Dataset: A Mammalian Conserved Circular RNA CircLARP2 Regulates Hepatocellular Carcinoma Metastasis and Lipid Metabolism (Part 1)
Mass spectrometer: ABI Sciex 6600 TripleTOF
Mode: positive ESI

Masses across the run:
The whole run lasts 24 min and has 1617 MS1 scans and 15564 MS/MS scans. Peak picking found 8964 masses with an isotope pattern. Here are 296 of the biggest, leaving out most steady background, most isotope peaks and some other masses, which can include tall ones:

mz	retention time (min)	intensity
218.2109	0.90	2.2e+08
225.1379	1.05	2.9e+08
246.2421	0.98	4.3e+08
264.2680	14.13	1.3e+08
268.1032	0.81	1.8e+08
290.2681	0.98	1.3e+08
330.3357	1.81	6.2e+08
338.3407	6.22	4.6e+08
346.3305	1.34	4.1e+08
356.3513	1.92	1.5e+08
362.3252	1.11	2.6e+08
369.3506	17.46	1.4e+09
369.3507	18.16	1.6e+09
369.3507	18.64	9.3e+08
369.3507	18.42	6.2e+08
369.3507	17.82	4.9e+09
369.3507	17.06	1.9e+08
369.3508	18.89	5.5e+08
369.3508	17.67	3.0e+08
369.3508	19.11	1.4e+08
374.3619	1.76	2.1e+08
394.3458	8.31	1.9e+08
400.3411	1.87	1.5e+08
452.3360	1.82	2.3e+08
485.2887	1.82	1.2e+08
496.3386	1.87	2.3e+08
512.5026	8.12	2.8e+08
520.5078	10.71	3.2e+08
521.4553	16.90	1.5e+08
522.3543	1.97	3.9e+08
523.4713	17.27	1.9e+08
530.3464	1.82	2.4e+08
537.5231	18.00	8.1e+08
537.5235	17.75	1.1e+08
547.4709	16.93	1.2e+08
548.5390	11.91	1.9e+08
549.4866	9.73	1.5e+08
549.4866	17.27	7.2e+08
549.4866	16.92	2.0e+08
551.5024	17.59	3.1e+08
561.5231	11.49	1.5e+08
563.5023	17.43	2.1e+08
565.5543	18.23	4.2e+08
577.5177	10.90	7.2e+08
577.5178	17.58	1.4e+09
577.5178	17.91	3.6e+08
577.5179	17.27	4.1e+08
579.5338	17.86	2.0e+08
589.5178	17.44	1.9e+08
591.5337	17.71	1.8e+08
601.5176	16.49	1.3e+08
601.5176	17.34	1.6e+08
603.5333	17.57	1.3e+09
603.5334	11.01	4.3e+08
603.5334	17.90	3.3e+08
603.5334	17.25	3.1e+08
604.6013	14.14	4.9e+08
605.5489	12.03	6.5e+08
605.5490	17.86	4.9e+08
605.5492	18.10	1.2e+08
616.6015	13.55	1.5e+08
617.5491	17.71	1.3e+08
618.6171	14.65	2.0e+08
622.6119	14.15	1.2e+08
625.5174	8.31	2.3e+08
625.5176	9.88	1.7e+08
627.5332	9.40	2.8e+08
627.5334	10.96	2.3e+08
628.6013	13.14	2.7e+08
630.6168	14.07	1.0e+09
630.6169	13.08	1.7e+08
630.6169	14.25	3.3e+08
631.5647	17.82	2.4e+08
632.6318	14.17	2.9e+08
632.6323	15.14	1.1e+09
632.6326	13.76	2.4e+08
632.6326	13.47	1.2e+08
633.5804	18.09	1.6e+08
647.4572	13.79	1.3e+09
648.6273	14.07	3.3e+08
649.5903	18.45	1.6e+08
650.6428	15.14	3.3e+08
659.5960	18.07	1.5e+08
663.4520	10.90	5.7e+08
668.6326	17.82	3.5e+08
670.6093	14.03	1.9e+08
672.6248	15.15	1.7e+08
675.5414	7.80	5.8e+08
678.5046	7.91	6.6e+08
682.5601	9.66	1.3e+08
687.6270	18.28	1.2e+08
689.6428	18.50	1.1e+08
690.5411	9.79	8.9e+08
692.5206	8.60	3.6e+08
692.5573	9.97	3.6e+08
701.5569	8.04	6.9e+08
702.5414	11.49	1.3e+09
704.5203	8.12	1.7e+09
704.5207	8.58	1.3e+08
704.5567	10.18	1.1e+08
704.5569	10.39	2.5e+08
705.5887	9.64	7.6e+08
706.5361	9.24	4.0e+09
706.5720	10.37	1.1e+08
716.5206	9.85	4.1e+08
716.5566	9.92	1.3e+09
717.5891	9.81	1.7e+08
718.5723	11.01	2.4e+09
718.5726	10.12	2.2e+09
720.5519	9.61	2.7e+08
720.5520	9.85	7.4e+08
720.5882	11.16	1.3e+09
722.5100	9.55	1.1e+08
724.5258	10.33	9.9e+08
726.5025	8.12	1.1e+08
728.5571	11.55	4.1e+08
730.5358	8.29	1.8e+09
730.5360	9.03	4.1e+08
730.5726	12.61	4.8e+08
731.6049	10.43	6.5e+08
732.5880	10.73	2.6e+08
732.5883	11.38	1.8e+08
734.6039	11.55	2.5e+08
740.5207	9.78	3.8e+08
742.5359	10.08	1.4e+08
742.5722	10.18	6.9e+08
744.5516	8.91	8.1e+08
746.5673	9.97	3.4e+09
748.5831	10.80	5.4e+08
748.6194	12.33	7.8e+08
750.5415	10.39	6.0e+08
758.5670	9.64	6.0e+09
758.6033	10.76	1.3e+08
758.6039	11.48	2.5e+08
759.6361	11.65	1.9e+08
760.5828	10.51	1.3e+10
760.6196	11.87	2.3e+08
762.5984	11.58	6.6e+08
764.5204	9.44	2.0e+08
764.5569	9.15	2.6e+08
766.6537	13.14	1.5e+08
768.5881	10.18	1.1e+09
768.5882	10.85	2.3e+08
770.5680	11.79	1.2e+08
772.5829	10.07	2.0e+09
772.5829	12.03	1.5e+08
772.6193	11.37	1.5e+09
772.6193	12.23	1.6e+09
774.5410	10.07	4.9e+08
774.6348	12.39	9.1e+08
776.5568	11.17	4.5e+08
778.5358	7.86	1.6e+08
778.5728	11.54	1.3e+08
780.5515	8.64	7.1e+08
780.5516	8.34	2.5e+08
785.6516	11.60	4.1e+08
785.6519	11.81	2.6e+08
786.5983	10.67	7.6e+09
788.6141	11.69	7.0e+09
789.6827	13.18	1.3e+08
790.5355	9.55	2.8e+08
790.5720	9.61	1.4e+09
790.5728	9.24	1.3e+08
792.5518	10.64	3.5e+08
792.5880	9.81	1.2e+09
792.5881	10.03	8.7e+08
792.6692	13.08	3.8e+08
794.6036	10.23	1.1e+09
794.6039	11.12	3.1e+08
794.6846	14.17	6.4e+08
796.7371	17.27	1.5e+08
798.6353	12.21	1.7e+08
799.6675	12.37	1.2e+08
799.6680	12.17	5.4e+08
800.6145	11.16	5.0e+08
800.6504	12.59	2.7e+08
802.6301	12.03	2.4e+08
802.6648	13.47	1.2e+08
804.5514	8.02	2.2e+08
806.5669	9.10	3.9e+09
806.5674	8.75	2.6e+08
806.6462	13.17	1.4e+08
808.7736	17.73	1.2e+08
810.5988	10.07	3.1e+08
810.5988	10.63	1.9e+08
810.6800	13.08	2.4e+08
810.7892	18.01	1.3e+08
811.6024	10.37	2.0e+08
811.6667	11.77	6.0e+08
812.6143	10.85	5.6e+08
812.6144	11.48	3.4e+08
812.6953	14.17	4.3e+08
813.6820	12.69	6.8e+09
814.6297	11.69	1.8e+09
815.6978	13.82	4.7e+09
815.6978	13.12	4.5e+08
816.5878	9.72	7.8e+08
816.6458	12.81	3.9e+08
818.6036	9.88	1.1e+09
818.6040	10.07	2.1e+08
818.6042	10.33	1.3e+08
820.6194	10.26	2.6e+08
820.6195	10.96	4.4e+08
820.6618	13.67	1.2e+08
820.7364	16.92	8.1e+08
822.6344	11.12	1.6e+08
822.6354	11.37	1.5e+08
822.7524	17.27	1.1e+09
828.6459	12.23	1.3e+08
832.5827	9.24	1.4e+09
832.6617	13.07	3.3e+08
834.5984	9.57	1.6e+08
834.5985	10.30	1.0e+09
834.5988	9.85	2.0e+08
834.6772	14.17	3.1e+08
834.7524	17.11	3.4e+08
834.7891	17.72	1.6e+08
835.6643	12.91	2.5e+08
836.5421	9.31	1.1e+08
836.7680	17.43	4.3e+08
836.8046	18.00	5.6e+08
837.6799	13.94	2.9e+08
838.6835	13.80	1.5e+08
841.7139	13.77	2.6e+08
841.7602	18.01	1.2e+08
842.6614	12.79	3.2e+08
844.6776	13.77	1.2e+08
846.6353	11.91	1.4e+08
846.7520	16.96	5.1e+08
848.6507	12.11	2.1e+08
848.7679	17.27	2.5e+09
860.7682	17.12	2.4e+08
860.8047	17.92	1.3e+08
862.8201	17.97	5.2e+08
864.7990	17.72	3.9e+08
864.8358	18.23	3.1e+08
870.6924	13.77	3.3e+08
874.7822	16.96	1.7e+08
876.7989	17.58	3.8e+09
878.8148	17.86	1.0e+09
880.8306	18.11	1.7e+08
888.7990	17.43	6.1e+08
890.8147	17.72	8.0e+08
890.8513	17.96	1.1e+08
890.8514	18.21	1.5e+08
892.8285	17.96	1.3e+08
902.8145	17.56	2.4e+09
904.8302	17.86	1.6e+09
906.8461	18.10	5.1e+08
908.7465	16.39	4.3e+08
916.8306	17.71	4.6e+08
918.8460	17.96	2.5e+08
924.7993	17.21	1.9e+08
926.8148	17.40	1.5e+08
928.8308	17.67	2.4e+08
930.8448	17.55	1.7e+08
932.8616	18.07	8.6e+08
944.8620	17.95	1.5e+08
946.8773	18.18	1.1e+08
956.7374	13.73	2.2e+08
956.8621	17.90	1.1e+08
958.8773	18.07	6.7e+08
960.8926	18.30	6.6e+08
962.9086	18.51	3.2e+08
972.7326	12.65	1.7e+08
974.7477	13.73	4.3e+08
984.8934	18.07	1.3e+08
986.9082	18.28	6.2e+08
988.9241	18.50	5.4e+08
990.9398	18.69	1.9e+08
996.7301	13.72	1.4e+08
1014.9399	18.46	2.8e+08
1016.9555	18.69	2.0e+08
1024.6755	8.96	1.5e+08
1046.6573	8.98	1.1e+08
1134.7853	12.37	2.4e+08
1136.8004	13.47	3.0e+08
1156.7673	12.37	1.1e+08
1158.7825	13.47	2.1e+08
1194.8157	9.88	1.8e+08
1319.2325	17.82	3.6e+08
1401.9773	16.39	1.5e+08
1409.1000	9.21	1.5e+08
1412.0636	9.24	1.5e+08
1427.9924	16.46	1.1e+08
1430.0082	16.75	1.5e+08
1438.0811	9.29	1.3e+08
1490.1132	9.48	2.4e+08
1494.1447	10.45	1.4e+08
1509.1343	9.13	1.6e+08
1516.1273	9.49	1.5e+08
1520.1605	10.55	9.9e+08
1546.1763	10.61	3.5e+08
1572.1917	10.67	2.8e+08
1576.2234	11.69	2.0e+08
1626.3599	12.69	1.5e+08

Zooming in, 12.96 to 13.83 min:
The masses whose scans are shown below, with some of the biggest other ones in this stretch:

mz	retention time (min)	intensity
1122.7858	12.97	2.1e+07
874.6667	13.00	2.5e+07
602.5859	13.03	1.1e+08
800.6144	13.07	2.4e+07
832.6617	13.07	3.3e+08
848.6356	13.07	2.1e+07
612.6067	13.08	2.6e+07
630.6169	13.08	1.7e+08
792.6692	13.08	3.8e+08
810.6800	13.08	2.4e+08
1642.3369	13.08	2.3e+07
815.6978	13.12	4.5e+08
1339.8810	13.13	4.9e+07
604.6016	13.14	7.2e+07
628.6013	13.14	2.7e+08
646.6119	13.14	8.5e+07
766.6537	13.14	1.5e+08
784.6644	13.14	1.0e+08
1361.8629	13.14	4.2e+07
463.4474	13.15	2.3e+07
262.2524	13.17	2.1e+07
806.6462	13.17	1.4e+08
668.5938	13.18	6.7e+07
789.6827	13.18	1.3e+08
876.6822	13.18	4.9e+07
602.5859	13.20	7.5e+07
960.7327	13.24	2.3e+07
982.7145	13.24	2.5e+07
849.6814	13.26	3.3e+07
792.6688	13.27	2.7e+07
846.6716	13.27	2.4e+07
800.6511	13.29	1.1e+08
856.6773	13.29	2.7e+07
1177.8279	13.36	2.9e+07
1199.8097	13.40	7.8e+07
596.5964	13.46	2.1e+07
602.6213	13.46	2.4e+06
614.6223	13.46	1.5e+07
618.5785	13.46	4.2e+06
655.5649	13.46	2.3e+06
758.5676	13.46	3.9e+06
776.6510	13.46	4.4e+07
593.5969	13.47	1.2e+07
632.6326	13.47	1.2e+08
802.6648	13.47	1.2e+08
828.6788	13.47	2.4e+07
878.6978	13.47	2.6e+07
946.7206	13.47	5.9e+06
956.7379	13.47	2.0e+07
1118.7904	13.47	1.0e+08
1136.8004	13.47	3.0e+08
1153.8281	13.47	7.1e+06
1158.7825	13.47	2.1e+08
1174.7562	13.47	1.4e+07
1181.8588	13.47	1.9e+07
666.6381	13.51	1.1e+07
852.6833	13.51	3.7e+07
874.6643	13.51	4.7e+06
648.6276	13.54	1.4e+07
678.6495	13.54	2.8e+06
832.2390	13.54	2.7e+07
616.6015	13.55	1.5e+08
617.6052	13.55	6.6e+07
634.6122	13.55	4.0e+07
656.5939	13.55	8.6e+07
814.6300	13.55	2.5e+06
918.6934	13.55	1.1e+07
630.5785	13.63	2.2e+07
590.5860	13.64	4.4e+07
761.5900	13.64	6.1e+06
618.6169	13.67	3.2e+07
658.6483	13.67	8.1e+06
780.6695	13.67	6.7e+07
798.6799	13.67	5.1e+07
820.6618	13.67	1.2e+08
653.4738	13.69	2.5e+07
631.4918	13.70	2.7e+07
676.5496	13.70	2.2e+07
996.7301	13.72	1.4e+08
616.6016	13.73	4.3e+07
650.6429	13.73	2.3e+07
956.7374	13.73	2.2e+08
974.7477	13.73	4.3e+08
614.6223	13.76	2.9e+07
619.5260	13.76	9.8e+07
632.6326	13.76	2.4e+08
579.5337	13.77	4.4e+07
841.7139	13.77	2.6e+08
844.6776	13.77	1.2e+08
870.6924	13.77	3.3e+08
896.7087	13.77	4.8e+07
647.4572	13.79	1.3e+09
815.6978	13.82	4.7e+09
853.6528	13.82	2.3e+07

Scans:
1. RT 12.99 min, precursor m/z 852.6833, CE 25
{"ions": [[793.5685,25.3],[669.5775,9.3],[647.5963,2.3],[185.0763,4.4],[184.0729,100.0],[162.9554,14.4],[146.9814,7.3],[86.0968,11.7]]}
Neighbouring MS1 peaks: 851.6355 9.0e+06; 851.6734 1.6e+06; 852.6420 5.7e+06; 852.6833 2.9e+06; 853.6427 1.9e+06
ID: Likely formula C50H94NO7P ([M+H]+, ion C50H95NO7P+). (p = 0.78) The spectrum may be mixed.
Peak formulas, by exact mass: 184.0729 = C5H15NO4P+ | 86.0968 = C5H12N+

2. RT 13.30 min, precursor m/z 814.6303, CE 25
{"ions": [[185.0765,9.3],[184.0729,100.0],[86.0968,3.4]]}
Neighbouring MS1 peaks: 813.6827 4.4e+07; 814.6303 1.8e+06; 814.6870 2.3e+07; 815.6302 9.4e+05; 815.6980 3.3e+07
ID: Likely formula C46H88NO8P ([M+H]+, ion C46H89NO8P+). (p = 1.00). Likely class: Glycerophospholipids.
Peak formulas, by exact mass: 184.0729 = C5H15NO4P+

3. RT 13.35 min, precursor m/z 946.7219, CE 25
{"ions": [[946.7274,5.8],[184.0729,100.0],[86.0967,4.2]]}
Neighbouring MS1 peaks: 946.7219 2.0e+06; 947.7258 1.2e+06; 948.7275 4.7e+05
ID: Likely formula C56H100NO8P ([M+H]+, ion C56H101NO8P+). (p = 0.85).
Peak formulas, by exact mass: 946.7274 = C56H101NO8P+ (precursor) | 184.0729 = C5H15NO4P+ | 86.0967 = C5H12N+

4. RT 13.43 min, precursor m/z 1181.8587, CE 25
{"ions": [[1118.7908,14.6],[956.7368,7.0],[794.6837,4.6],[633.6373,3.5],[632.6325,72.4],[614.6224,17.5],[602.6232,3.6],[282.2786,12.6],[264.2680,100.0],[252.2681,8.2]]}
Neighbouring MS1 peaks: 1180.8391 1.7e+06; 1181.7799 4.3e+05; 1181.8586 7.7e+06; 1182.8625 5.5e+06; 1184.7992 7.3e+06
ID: [M+NH4]+ of C62H117NO18; a weak lead is iGb3Cer d18:1/26:0, CCCCCCCCCCCCCC=CC(O)C(COC1OC(CO)C(OC2OC(CO)C(O)C(OC3OC(CO)C(O)C(O)C3O)C2O)C(O)C1O)NC(=O)CCCCCCCCCCCCCCCCCCCCCCCCC or something close to it. (p = 0.53). Likely class: Sphingolipids.
Peak formulas, by exact mass: 1118.7908 = C60H112NO17+ | 282.2786 = C18H36NO+ | 264.2680 = C18H34N+ | 252.2681 = C17H34N+

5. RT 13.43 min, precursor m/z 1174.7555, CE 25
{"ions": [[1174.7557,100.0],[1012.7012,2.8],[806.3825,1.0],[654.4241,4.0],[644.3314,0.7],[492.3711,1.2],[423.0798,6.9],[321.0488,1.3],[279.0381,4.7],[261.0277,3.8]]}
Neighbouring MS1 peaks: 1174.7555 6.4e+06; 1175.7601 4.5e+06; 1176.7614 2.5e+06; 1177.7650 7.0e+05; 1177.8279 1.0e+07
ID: [M+K]+ of C60H113NO18; a weak lead is CCCCCCCCCCCCCCCC=CC(O)C(COC1OC(CO)C(OC2OC(CO)C(OC3OC(CO)C(O)C(O)C3O)C(O)C2O)C(O)C1O)NC(=O)CCCCCCCCCCCCCCCCCCCCC or something close to it. (p = 0.52). Likely class: Sphingolipids. Another ion of the same compound would help confirm this.
Peak formulas, by exact mass: 1174.7557 = C60H113KNO18+ (precursor) | 1012.7012 = C58H101KO11+• | 321.0488 = C14H11NO8+• | 279.0381 = C12H9NO7+• | 261.0277 = C12H7NO6+•

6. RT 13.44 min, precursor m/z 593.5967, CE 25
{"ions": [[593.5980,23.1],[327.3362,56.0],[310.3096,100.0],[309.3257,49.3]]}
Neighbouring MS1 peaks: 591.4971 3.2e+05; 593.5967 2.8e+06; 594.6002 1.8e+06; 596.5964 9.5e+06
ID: Composition C38H77N2O2+; not identified further.

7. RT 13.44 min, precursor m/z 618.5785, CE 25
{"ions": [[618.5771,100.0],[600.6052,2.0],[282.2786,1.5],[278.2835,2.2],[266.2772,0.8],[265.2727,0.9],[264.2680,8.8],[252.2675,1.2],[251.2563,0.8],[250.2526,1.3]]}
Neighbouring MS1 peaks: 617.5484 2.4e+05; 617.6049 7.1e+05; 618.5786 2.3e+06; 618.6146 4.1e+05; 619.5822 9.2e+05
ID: Probably Cer 38:0;O2, C38H77NO3, as [M+Na]+. Another ion of the same compound would help confirm this. (p = 0.72).
Peak formulas, by exact mass: 618.5771 = C38H77NNaO3+ (precursor) | 282.2786 = C18H36NO+ | 278.2835 = C19H36N+ | 264.2680 = C18H34N+ | 250.2526 = C17H32N+

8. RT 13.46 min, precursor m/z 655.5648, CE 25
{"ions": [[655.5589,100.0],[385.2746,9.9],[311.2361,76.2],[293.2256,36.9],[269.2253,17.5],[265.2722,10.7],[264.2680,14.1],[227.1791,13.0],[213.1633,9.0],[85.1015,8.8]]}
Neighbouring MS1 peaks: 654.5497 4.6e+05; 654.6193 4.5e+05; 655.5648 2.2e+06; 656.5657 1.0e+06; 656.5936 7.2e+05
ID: Small ions: 85.1015 C6H13+. No formula scored well. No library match.

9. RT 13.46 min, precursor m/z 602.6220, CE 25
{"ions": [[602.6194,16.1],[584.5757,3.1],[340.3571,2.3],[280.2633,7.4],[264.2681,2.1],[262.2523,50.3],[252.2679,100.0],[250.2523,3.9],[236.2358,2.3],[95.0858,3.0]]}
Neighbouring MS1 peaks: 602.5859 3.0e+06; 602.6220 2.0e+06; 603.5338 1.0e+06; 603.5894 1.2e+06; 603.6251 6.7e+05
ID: Best ion formula, uncertain: C41H80NO+. (p = 0.75) The spectrum may be mixed.
Peak formulas, by exact mass: 602.6194 = C41H80NO+ (precursor) | 280.2633 = C18H34NO+ | 262.2523 = C18H32N+ | 252.2679 = C17H34N+

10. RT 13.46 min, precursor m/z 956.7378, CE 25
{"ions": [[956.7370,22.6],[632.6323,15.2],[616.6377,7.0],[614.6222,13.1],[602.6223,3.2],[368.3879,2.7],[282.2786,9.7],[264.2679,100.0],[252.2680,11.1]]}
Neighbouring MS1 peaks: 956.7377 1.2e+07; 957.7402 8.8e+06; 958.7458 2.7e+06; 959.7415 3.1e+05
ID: A weak lead: Hex2Cer 42:1;O2, C54H103NO13, [M+H-H2O]+. (p = 0.67).
Peak formulas, by exact mass: 956.7370 = C54H102NO12+ (precursor) | 616.6377 = C42H82NO+ | 614.6222 = C42H80NO+ | 282.2786 = C18H36NO+ | 264.2679 = C18H34N+ | 252.2680 = C17H34N+

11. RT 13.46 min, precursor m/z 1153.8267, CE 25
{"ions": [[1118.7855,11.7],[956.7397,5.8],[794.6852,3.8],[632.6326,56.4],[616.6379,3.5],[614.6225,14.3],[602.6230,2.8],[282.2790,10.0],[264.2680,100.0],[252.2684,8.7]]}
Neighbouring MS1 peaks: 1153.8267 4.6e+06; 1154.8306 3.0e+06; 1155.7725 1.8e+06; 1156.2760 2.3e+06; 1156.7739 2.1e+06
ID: Comes out with scan 5, and together they fit one molecule, C60H113NO18, as [M+K]+ there and [M+NH4]+ here. So this ion is probably C60H117N2O18+.
Peak formulas, by exact mass: 956.7397 = C54H102NO12+ | 282.2790 = C18H36NO+ | 264.2680 = C18H34N+ | 252.2684 = C17H34N+

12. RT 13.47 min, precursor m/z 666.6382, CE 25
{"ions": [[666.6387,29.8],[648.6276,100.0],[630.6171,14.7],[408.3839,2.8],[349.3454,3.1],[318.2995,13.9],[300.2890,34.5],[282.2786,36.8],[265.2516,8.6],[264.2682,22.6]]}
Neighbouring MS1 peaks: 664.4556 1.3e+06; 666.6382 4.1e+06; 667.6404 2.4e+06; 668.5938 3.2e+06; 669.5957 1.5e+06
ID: Likely formula C42H83NO4 ([M+H]+, ion C42H84NO4+). (p = 1.00). Likely class: Sphingolipids.
Peak formulas, by exact mass: 666.6387 = C42H84NO4+ (precursor) | 648.6276 = C42H82NO3+ loss of H2O | 630.6171 = C42H80NO2+ loss of 2 H2O | 300.2890 = C18H38NO2+ | 282.2786 = C18H36NO+ | 264.2682 = C18H34N+

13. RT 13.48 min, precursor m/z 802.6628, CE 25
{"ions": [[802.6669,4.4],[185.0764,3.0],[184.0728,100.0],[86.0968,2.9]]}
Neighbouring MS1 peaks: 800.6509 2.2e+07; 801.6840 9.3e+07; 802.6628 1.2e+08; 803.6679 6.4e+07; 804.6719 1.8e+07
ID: Probably PC O-38:1, C46H92NO7P, as [M+H]+. (p = 0.89).
Peak formulas, by exact mass: 802.6669 = C46H93NO7P+ (precursor) | 184.0728 = C5H15NO4P+

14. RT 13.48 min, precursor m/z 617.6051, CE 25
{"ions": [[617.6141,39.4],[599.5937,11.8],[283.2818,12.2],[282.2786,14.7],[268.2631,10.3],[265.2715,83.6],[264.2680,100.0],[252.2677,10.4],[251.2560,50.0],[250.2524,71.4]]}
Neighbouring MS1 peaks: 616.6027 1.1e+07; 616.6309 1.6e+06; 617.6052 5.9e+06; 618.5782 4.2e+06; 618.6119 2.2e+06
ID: A weak lead: Cer 41:2;O2, C41H79NO3, [M+H-H2O]+. What was isolated is the M+1 isotope of that ion. (p = 0.92)

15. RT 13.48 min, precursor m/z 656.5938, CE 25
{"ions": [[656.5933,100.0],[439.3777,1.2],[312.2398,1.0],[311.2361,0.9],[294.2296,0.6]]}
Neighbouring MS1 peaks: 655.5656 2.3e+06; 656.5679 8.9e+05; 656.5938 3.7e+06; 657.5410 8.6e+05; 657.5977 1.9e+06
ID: Composition C41H79NNaO3+; not identified further. Another ion of the same compound would help confirm this.

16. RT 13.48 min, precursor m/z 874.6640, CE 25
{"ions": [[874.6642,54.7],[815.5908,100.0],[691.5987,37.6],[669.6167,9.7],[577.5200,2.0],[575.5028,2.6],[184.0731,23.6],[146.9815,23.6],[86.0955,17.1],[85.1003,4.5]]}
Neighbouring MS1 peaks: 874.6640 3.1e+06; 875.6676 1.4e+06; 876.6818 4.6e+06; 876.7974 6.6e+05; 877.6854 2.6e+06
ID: This mass peaks at the same time as that of scan 1, and together they fit one molecule, C50H94NO7P, as [M+H]+ there and [M+Na]+ here. Probably PC O-42:4, C50H94NO7P, as [M+Na]+. Another ion of the same compound would help confirm this. (p = 0.82).
Peak formulas, by exact mass: 874.6642 = C50H94NNaO7P+ (precursor) | 815.5908 = C47H85NaO7P+ loss of C3H9N | 146.9815 = C2H5NaO4P+ | 85.1003 = C6H13+

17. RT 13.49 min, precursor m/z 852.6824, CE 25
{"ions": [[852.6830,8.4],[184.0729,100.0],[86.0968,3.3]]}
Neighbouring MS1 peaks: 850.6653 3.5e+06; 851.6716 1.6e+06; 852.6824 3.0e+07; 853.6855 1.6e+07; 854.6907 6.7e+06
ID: Comes out with scan 16, and together they fit one molecule, C50H94NO7P, as [M+Na]+ there and [M+H]+ here. The ion is then C50H95NO7P+.
Peak formulas, by exact mass: 852.6830 = C50H95NO7P+ (precursor) | 184.0729 = C5H15NO4P+

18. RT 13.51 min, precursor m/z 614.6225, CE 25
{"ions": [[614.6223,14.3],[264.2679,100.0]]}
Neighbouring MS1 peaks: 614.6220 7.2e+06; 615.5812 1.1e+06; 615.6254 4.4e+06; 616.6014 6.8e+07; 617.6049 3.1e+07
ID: Appears at about the same time as scan 10, whose fragments include this mass, so it may be a piece broken off in the ion source. Going by this scan only: Probably Cer 42:1;O2, C42H83NO3, as [M+H-2H2O]+. (p = 0.88).
Peak formulas, by exact mass: 614.6223 = C42H80NO+ (precursor) | 264.2679 = C18H34N+

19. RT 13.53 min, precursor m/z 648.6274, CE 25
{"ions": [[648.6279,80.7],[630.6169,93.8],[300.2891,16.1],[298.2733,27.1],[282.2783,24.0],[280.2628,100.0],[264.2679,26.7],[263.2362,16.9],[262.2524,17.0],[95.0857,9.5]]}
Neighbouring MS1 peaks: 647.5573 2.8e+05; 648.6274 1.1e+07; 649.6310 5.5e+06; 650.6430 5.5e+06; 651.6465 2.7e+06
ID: Appears at about the same time as scan 12, and together they fit one molecule, C42H83NO4, as [M+H]+ there and [M+H-H2O]+ here. That would make the ion C42H82NO3+.
Peak formulas, by exact mass: 648.6279 = C42H82NO3+ (precursor) | 630.6169 = C42H80NO2+ loss of H2O | 300.2891 = C18H38NO2+ | 298.2733 = C18H36NO2+ | 280.2628 = C18H34NO+ | 264.2679 = C18H34N+ | 263.2362 = C18H31O+ | 262.2524 = C18H32N+ | 95.0857 = C7H11+

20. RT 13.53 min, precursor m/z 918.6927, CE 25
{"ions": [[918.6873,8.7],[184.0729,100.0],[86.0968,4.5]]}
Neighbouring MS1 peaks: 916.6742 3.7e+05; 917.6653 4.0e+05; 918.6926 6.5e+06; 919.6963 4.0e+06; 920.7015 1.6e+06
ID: Likely formula C54H96NO8P ([M+H]+, ion C54H97NO8P+). (p = 1.00). Likely class: Glycerophospholipids.
Peak formulas, by exact mass: 918.6873 = C54H97NO8P+ (precursor) | 184.0729 = C5H15NO4P+ | 86.0968 = C5H12N+

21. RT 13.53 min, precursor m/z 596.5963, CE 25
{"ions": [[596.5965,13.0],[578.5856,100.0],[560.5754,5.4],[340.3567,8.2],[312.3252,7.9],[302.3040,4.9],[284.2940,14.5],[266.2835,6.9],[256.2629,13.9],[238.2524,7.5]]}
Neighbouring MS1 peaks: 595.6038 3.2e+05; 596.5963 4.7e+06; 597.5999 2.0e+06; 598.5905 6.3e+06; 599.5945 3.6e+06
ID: Appears at about the same time as scan 7, and together they fit one molecule, C38H77NO3, as [M+Na]+ there and [M+H]+ here. So this ion is probably C38H78NO3+.

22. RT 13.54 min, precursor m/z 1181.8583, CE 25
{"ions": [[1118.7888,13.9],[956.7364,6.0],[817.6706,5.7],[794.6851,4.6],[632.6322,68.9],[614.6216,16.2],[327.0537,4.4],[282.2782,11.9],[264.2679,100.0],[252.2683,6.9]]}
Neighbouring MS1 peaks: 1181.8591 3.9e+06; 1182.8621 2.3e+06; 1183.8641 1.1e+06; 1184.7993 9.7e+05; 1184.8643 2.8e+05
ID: [M+NH4]+ of C62H117NO18; a weak lead is iGb3Cer d18:1/26:0, CCCCCCCCCCCCCC=CC(O)C(COC1OC(CO)C(OC2OC(CO)C(O)C(OC3OC(CO)C(O)C(O)C3O)C2O)C(O)C1O)NC(=O)CCCCCCCCCCCCCCCCCCCCCCCCC or something close to it.

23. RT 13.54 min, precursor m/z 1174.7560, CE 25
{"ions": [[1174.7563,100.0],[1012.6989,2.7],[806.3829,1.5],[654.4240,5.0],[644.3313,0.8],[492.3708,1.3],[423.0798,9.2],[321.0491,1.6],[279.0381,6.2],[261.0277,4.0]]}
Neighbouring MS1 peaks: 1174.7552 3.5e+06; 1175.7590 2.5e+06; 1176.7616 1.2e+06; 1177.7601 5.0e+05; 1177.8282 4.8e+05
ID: [M+K]+ of C60H113NO18; a weak lead is CCCCCCCCCCCCCCCCCCCCCCC=CC(O)C(COC1OC(CO)C(OC2OC(CO)C(OC3OC(CO)C(O)C(O)C3O)C(O)C2O)C(O)C1O)NC(=O)CCCCCCCCCCCCCC or something close to it. (p = 0.52). Likely class: Sphingolipids. Another ion of the same compound would help confirm this.
Peak formulas, by exact mass: 1174.7563 = C60H113KNO18+ (precursor) | 1012.6989 = C58H101KO11+• | 321.0491 = C14H11NO8+• | 279.0381 = C12H9NO7+• | 261.0277 = C12H7NO6+•

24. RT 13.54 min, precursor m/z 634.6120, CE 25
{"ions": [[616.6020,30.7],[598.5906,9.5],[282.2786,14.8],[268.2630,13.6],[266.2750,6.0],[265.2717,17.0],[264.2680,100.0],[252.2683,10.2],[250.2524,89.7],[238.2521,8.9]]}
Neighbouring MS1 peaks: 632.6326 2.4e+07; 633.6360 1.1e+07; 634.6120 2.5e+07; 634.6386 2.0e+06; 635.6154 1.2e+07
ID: Lipid: Cer 41:2;O2 (C41H79NO3, [M+H]+).
Peak formulas, by exact mass: 616.6020 = C41H78NO2+ loss of H2O | 282.2786 = C18H36NO+ | 268.2630 = C17H34NO+ | 264.2680 = C18H34N+ | 252.2683 = C17H34N+ | 250.2524 = C17H32N+

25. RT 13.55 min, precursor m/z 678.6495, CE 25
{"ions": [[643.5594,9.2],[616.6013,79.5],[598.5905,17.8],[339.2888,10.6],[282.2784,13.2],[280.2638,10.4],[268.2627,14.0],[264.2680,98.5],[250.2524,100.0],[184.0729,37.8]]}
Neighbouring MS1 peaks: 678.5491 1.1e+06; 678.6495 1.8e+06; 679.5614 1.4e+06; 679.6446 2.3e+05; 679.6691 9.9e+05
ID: Ranked ion formulas (unconfirmed): C42H84N3O3+, score 0.47. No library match.

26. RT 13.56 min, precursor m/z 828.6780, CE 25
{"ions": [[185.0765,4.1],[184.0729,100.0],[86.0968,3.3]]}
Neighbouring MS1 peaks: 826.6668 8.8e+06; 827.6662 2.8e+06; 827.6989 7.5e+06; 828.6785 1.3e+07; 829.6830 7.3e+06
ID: Likely formula C48H94NO7P ([M+H]+, ion C48H95NO7P+). (p = 0.85).
Peak formulas, by exact mass: 184.0729 = C5H15NO4P+

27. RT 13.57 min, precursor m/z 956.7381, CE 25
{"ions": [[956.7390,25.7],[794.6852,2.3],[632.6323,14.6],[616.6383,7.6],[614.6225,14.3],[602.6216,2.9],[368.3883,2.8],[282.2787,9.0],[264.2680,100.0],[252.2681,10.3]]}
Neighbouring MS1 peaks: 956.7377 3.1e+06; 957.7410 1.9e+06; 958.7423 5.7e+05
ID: A weak lead: Hex2Cer 42:1;O2, C54H103NO13, [M+H-H2O]+. (p = 0.67).
Peak formulas, by exact mass: 956.7390 = C54H102NO12+ (precursor) | 616.6383 = C42H82NO+ | 614.6225 = C42H80NO+ | 282.2787 = C18H36NO+ | 264.2680 = C18H34N+ | 252.2681 = C17H34N+

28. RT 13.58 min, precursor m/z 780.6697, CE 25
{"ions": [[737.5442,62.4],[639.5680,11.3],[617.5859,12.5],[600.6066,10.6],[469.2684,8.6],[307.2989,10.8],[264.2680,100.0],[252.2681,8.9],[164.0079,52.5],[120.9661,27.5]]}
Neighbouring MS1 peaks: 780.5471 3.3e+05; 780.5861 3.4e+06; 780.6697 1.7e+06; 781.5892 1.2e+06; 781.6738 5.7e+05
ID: Likely formula C47H91NO8 ([M+H-H2O]+, ion C47H90NO7+). The spectrum may be mixed.

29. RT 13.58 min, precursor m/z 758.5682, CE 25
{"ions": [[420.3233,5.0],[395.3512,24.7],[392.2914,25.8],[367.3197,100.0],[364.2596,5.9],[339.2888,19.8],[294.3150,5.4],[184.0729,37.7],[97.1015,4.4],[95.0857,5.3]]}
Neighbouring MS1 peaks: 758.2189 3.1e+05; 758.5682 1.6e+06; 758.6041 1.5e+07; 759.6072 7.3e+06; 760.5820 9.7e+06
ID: Composition C42H81NO8P+; not identified further. (p = 0.96) Likely class: Glycerophospholipids. The spectrum may be mixed.
Peak formulas, by exact mass: 420.3233 = C22H47NO4P+ | 395.3512 = C25H47O3+ | 392.2914 = C24H40O4+• | 339.2888 = C21H39O3+ | 294.3150 = C20H40N+ | 184.0729 = C5H15NO4P+ | 97.1015 = C7H13+ | 95.0857 = C7H11+

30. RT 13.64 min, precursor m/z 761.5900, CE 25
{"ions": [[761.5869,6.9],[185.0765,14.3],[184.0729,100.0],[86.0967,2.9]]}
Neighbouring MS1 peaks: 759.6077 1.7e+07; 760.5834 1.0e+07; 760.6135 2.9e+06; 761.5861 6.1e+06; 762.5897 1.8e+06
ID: Probably PC 34:1, C42H82NO8P, as [M+H]+. What was isolated is the M+1 isotope of that ion. (p = 0.87)

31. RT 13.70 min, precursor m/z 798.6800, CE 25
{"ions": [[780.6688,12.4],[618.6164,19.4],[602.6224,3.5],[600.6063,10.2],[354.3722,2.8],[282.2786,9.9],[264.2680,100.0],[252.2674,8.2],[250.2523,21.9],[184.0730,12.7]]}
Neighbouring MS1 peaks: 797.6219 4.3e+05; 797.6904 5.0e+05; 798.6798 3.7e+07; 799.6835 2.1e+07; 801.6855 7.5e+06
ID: Elutes with scan 28, and the two masses fit one molecule, C47H91NO8, as [M+H-H2O]+ there and [M+H]+ here. Level 3: HexCer 18:1;O2/23:0 | C47H91NO8 | [M+H]+.
Peak formulas, by exact mass: 282.2786 = C18H36NO+ | 264.2680 = C18H34N+ | 250.2523 = C17H32N+

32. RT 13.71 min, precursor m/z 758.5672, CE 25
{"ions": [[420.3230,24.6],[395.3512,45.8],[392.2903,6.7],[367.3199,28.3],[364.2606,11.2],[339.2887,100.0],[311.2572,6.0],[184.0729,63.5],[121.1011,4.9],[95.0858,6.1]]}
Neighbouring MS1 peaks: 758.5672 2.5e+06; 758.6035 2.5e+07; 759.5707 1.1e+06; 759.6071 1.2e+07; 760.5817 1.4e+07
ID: Best ion formula, uncertain: C42H81NO8P+.
Peak formulas, by exact mass: 420.3230 = C22H47NO4P+ | 395.3512 = C25H47O3+ | 367.3199 = C23H43O3+ | 364.2606 = C18H39NO4P+ | 339.2887 = C21H39O3+ | 184.0729 = C5H15NO4P+ | 121.1011 = C9H13+ | 95.0858 = C7H11+

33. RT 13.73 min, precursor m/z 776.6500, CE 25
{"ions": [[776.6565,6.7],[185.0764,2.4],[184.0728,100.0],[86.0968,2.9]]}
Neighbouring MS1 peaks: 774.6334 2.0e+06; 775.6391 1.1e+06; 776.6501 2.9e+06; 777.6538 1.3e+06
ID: [M+H]+ of PC O-36:0, C44H90NO7P (rule-based lipid annotation).
Peak formulas, by exact mass: 776.6565 = C44H91NO7P+ (precursor) | 184.0728 = C5H15NO4P+

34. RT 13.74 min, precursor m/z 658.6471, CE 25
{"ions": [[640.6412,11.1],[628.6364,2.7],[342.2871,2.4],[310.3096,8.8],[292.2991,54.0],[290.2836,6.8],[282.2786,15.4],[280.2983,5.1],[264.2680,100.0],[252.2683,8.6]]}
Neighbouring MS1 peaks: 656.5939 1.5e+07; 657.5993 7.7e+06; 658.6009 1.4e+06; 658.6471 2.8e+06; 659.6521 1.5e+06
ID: Composition C44H84NO2+; not identified further. (p = 1.00). Likely class: Sphingolipids.
Peak formulas, by exact mass: 640.6412 = C44H82NO+ loss of H2O | 290.2836 = C20H36N+ | 282.2786 = C18H36NO+ | 264.2680 = C18H34N+ | 252.2683 = C17H34N+

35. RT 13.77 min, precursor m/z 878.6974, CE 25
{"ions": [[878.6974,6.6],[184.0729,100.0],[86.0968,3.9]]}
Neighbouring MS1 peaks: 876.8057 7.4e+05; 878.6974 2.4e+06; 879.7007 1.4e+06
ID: Level 3: PC O-44:5 | C52H96NO7P | [M+H]+.
Peak formulas, by exact mass: 878.6974 = C52H97NO7P+ (precursor) | 184.0729 = C5H15NO4P+

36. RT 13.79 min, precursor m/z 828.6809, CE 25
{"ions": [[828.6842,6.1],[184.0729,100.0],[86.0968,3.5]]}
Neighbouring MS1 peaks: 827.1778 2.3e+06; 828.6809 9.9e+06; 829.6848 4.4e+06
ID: [M+H]+ of PC O-40:2, C48H94NO7P (rule-based lipid annotation).
Peak formulas, by exact mass: 828.6842 = C48H95NO7P+ (precursor) | 184.0729 = C5H15NO4P+

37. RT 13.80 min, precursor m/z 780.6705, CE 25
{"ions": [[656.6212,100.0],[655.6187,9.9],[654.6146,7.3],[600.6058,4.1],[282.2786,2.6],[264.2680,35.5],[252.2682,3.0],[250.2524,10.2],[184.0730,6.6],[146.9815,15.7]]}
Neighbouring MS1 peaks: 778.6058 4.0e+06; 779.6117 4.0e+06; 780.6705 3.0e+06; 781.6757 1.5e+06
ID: Appears at about the same time as scan 31, and together they fit one molecule, C47H91NO8, as [M+H]+ there and [M+H-H2O]+ here. That would make the ion C47H90NO7+.
Peak formulas, by exact mass: 656.6212 = C40H82NO5+ | 264.2680 = C18H34N+ | 250.2524 = C17H32N+

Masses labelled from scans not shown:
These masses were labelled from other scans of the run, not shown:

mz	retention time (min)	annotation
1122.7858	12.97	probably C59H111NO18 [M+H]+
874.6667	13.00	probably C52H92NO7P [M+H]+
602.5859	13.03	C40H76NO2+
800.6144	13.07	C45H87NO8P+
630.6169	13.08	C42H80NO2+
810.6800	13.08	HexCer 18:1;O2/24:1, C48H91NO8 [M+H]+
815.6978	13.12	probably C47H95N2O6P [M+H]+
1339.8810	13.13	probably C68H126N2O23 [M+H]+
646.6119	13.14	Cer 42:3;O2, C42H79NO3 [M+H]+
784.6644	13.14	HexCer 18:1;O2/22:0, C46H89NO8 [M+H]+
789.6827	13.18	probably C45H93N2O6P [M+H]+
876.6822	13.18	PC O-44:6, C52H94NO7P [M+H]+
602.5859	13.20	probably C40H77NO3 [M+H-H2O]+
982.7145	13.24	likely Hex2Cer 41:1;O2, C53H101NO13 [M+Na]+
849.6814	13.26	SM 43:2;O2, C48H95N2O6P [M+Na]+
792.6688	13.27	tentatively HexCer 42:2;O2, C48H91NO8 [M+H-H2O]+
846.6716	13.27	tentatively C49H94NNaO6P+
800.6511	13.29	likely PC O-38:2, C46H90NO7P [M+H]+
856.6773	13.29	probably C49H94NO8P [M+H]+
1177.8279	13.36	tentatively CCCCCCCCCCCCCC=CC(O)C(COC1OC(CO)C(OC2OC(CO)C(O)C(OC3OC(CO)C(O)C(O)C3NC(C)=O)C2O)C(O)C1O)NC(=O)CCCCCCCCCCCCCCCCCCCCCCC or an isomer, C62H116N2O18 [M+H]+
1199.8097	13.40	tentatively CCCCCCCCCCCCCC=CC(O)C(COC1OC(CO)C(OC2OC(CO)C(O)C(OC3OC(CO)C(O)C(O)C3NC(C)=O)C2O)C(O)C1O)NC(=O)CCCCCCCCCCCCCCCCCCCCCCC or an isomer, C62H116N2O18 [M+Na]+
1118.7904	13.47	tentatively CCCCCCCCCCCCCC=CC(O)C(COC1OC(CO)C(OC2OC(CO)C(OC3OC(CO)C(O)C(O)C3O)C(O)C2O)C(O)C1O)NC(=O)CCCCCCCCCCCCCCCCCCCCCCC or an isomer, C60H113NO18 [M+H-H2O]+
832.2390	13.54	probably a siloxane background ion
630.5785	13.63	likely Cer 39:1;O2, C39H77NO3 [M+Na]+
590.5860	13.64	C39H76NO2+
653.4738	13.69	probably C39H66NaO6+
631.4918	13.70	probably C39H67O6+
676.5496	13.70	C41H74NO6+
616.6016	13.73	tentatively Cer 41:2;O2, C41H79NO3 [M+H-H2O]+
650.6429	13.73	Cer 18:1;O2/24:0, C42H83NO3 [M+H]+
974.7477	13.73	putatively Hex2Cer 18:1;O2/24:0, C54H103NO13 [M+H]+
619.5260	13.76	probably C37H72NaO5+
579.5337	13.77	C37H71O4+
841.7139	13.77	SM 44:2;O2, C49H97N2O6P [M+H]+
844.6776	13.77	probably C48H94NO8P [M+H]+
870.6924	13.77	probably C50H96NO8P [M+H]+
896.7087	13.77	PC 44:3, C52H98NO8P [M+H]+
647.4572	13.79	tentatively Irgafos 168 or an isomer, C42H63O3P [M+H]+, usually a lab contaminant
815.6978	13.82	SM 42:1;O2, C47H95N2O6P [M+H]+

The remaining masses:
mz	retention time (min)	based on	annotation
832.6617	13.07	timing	probably [M+Na]+ of the molecule that gives 810.6800 (HexCer 18:1;O2/24:1)
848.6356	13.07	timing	probably [M+K]+ of the molecule that gives 810.6800 (HexCer 18:1;O2/24:1)
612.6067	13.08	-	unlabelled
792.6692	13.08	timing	probably [M+H-H2O]+ of the molecule that gives 810.6800 (HexCer 18:1;O2/24:1)
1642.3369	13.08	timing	probably [2M+Na]+ of the molecule that gives 810.6800 (HexCer 18:1;O2/24:1)
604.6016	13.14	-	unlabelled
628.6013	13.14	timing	probably [M+H-H2O]+ of the molecule that gives 646.6119 (Cer 42:3;O2)
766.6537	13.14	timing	probably [M+H-H2O]+ of the molecule that gives 784.6644 (HexCer 18:1;O2/22:0)
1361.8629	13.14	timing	probably [M+Na]+ of the molecule that gives 1339.8810 (C68H126N2O23)
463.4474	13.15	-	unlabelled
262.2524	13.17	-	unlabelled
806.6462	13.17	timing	probably [M+Na]+ of the molecule that gives 784.6644 (HexCer 18:1;O2/22:0)
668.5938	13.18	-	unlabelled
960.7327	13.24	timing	probably [M+H]+ of the molecule that gives 982.7145 (likely Hex2Cer 41:1;O2)
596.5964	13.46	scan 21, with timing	probably [M+H]+ of the molecule that gives 618.5785 (likely Cer 38:0;O2)
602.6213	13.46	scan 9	tentatively C41H80NO+ (the spectrum may be mixed)
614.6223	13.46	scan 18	likely Cer 42:1;O2, C42H83NO3 [M+H-2H2O]+
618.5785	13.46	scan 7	likely Cer 38:0;O2, C38H77NO3 [M+Na]+
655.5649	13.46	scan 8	unlabelled
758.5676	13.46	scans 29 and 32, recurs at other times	C42H81NO8P+ (the spectrum may be mixed) (perhaps background, or a peak's tail)
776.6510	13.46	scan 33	PC O-36:0, C44H90NO7P [M+H]+
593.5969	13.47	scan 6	probably C38H77N2O2+
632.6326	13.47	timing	probably [M+H-H2O]+ of the molecule that gives 614.6223 (likely Cer 42:1;O2)
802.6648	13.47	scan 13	likely PC O-38:1, C46H92NO7P [M+H]+
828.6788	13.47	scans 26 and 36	PC O-40:2, C48H94NO7P [M+H]+
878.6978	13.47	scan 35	PC O-44:5, C52H96NO7P [M+H]+
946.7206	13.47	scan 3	probably C56H100NO8P [M+H]+
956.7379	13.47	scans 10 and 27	tentatively Hex2Cer 42:1;O2, C54H103NO13 [M+H-H2O]+
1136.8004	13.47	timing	probably [M+H]+ of the molecule that gives 1174.7562 (C60H113NO18)
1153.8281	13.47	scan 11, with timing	probably [M+NH4]+ of the molecule that gives 1174.7562 (C60H113NO18)
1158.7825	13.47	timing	probably [M+Na]+ of the molecule that gives 1174.7562 (C60H113NO18)
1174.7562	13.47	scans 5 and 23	tentatively CCCCCCCCCCCCCCCC=CC(O)C(COC1OC(CO)C(OC2OC(CO)C(OC3OC(CO)C(O)C(O)C3O)C(O)C2O)C(O)C1O)NC(=O)CCCCCCCCCCCCCCCCCCCCC or an isomer, C60H113NO18 [M+K]+
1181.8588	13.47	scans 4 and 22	tentatively iGb3Cer d18:1/26:0 or an isomer, C62H117NO18 [M+NH4]+
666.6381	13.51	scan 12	probably C42H83NO4 [M+H]+
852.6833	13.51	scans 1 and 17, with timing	probably [M+H]+ of the molecule that gives 874.6643 (likely PC O-42:4)
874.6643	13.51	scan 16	likely PC O-42:4, C50H94NO7P [M+Na]+
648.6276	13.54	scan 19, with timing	probably [M+H-H2O]+ of the molecule that gives 666.6381 (C42H83NO4)
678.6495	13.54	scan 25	unlabelled
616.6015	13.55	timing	probably [M+H-H2O]+ of the molecule that gives 634.6122 (Cer 41:2;O2)
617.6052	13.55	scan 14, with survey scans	probably an isotope peak of 616.6015
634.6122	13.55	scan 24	Cer 41:2;O2, C41H79NO3 [M+H]+
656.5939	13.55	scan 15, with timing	probably [M+Na]+ of the molecule that gives 634.6122 (Cer 41:2;O2)
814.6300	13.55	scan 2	probably C46H88NO8P [M+H]+
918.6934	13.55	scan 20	probably C54H96NO8P [M+H]+
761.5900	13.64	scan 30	perhaps an isotope peak of C42H83NO8P+
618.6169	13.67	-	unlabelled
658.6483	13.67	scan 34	C44H84NO2+
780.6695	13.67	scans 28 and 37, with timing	probably [M+H-H2O]+ of the molecule that gives 798.6799 (HexCer 18:1;O2/23:0)
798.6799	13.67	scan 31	HexCer 18:1;O2/23:0, C47H91NO8 [M+H]+
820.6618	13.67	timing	probably [M+Na]+ of the molecule that gives 798.6799 (HexCer 18:1;O2/23:0)
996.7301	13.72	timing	probably [M+Na]+ of the molecule that gives 974.7477 (putatively Hex2Cer 18:1;O2/24:0)
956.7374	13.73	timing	probably [M+H-H2O]+ of the molecule that gives 974.7477 (putatively Hex2Cer 18:1;O2/24:0)
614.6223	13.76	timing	probably [M+H-2H2O]+ of the molecule that gives 650.6429 (Cer 18:1;O2/24:0)
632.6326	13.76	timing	probably [M+H-H2O]+ of the molecule that gives 650.6429 (Cer 18:1;O2/24:0)
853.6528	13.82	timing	probably [M+K]+ of the molecule that gives 815.6978 (SM 42:1;O2)

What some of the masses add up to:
- At 13.08 min, 5 masses probably come from one molecule, HexCer 18:1;O2/24:1 (C48H91NO8): 810.6800 [M+H]+, 832.6617 [M+Na]+, 848.6356 [M+K]+, 792.6692 [M+H-H2O]+ and 1642.3369 [2M+Na]+.
- At 13.13 min, 2 masses probably come from one molecule, C68H126N2O23: 1339.8810 [M+H]+ and 1361.8629 [M+Na]+.
- At 13.14 min, 3 masses probably come from one molecule, HexCer 18:1;O2/22:0 (C46H89NO8): 784.6644 [M+H]+, 806.6462 [M+Na]+ and 766.6537 [M+H-H2O]+.
- At 13.14 min, 2 masses probably come from one molecule, Cer 42:3;O2 (C42H79NO3): 646.6119 [M+H]+ and 628.6013 [M+H-H2O]+.
- At 13.24 min, 2 masses probably come from one molecule, likely Hex2Cer 41:1;O2 (C53H101NO13): 982.7145 [M+Na]+ and 960.7327 [M+H]+.
- At 13.46 min, 2 masses probably come from one molecule, likely Cer 38:0;O2 (C38H77NO3): 618.5785 [M+Na]+ and 596.5964 [M+H]+.
- At 13.46 min, 2 masses probably come from one molecule, likely Cer 42:1;O2 (C42H83NO3): 614.6223 [M+H-2H2O]+ and 632.6326 [M+H-H2O]+.
- At 13.47 min, 4 masses probably come from one molecule, tentatively CCCCCCCCCCCCCCCC=CC(O)C(COC1OC(CO)C(OC2OC(CO)C(OC3OC(CO)C(O)C(O)C3O)C(O)C2O)C(O)C1O)NC(=O)CCCCCCCCCCCCCCCCCCCCC or an isomer (C60H113NO18): 1174.7562 [M+K]+, 1136.8004 [M+H]+, 1158.7825 [M+Na]+ and 1153.8281 [M+NH4]+.
- At 13.51 min, 2 masses probably come from one molecule, likely PC O-42:4 (C50H94NO7P): 874.6643 [M+Na]+ and 852.6833 [M+H]+.
- At 13.51 min, 2 masses probably come from one molecule, C42H83NO4: 666.6381 [M+H]+ and 648.6276 [M+H-H2O]+.
- At 13.55 min, 3 masses probably come from one molecule, Cer 41:2;O2 (C41H79NO3): 634.6122 [M+H]+, 656.5939 [M+Na]+ and 616.6015 [M+H-H2O]+.
- At 13.67 min, 3 masses probably come from one molecule, HexCer 18:1;O2/23:0 (C47H91NO8): 798.6799 [M+H]+, 820.6618 [M+Na]+ and 780.6695 [M+H-H2O]+.
- At 13.73 min, 3 masses probably come from one molecule, putatively Hex2Cer 18:1;O2/24:0 (C54H103NO13): 974.7477 [M+H]+, 996.7301 [M+Na]+ and 956.7374 [M+H-H2O]+.
- At 13.73 min, 3 masses probably come from one molecule, Cer 18:1;O2/24:0 (C42H83NO3): 650.6429 [M+H]+, 632.6326 [M+H-H2O]+ and 614.6223 [M+H-2H2O]+.
- At 13.82 min, 2 masses probably come from one molecule, SM 42:1;O2 (C47H95N2O6P): 815.6978 [M+H]+ and 853.6528 [M+K]+.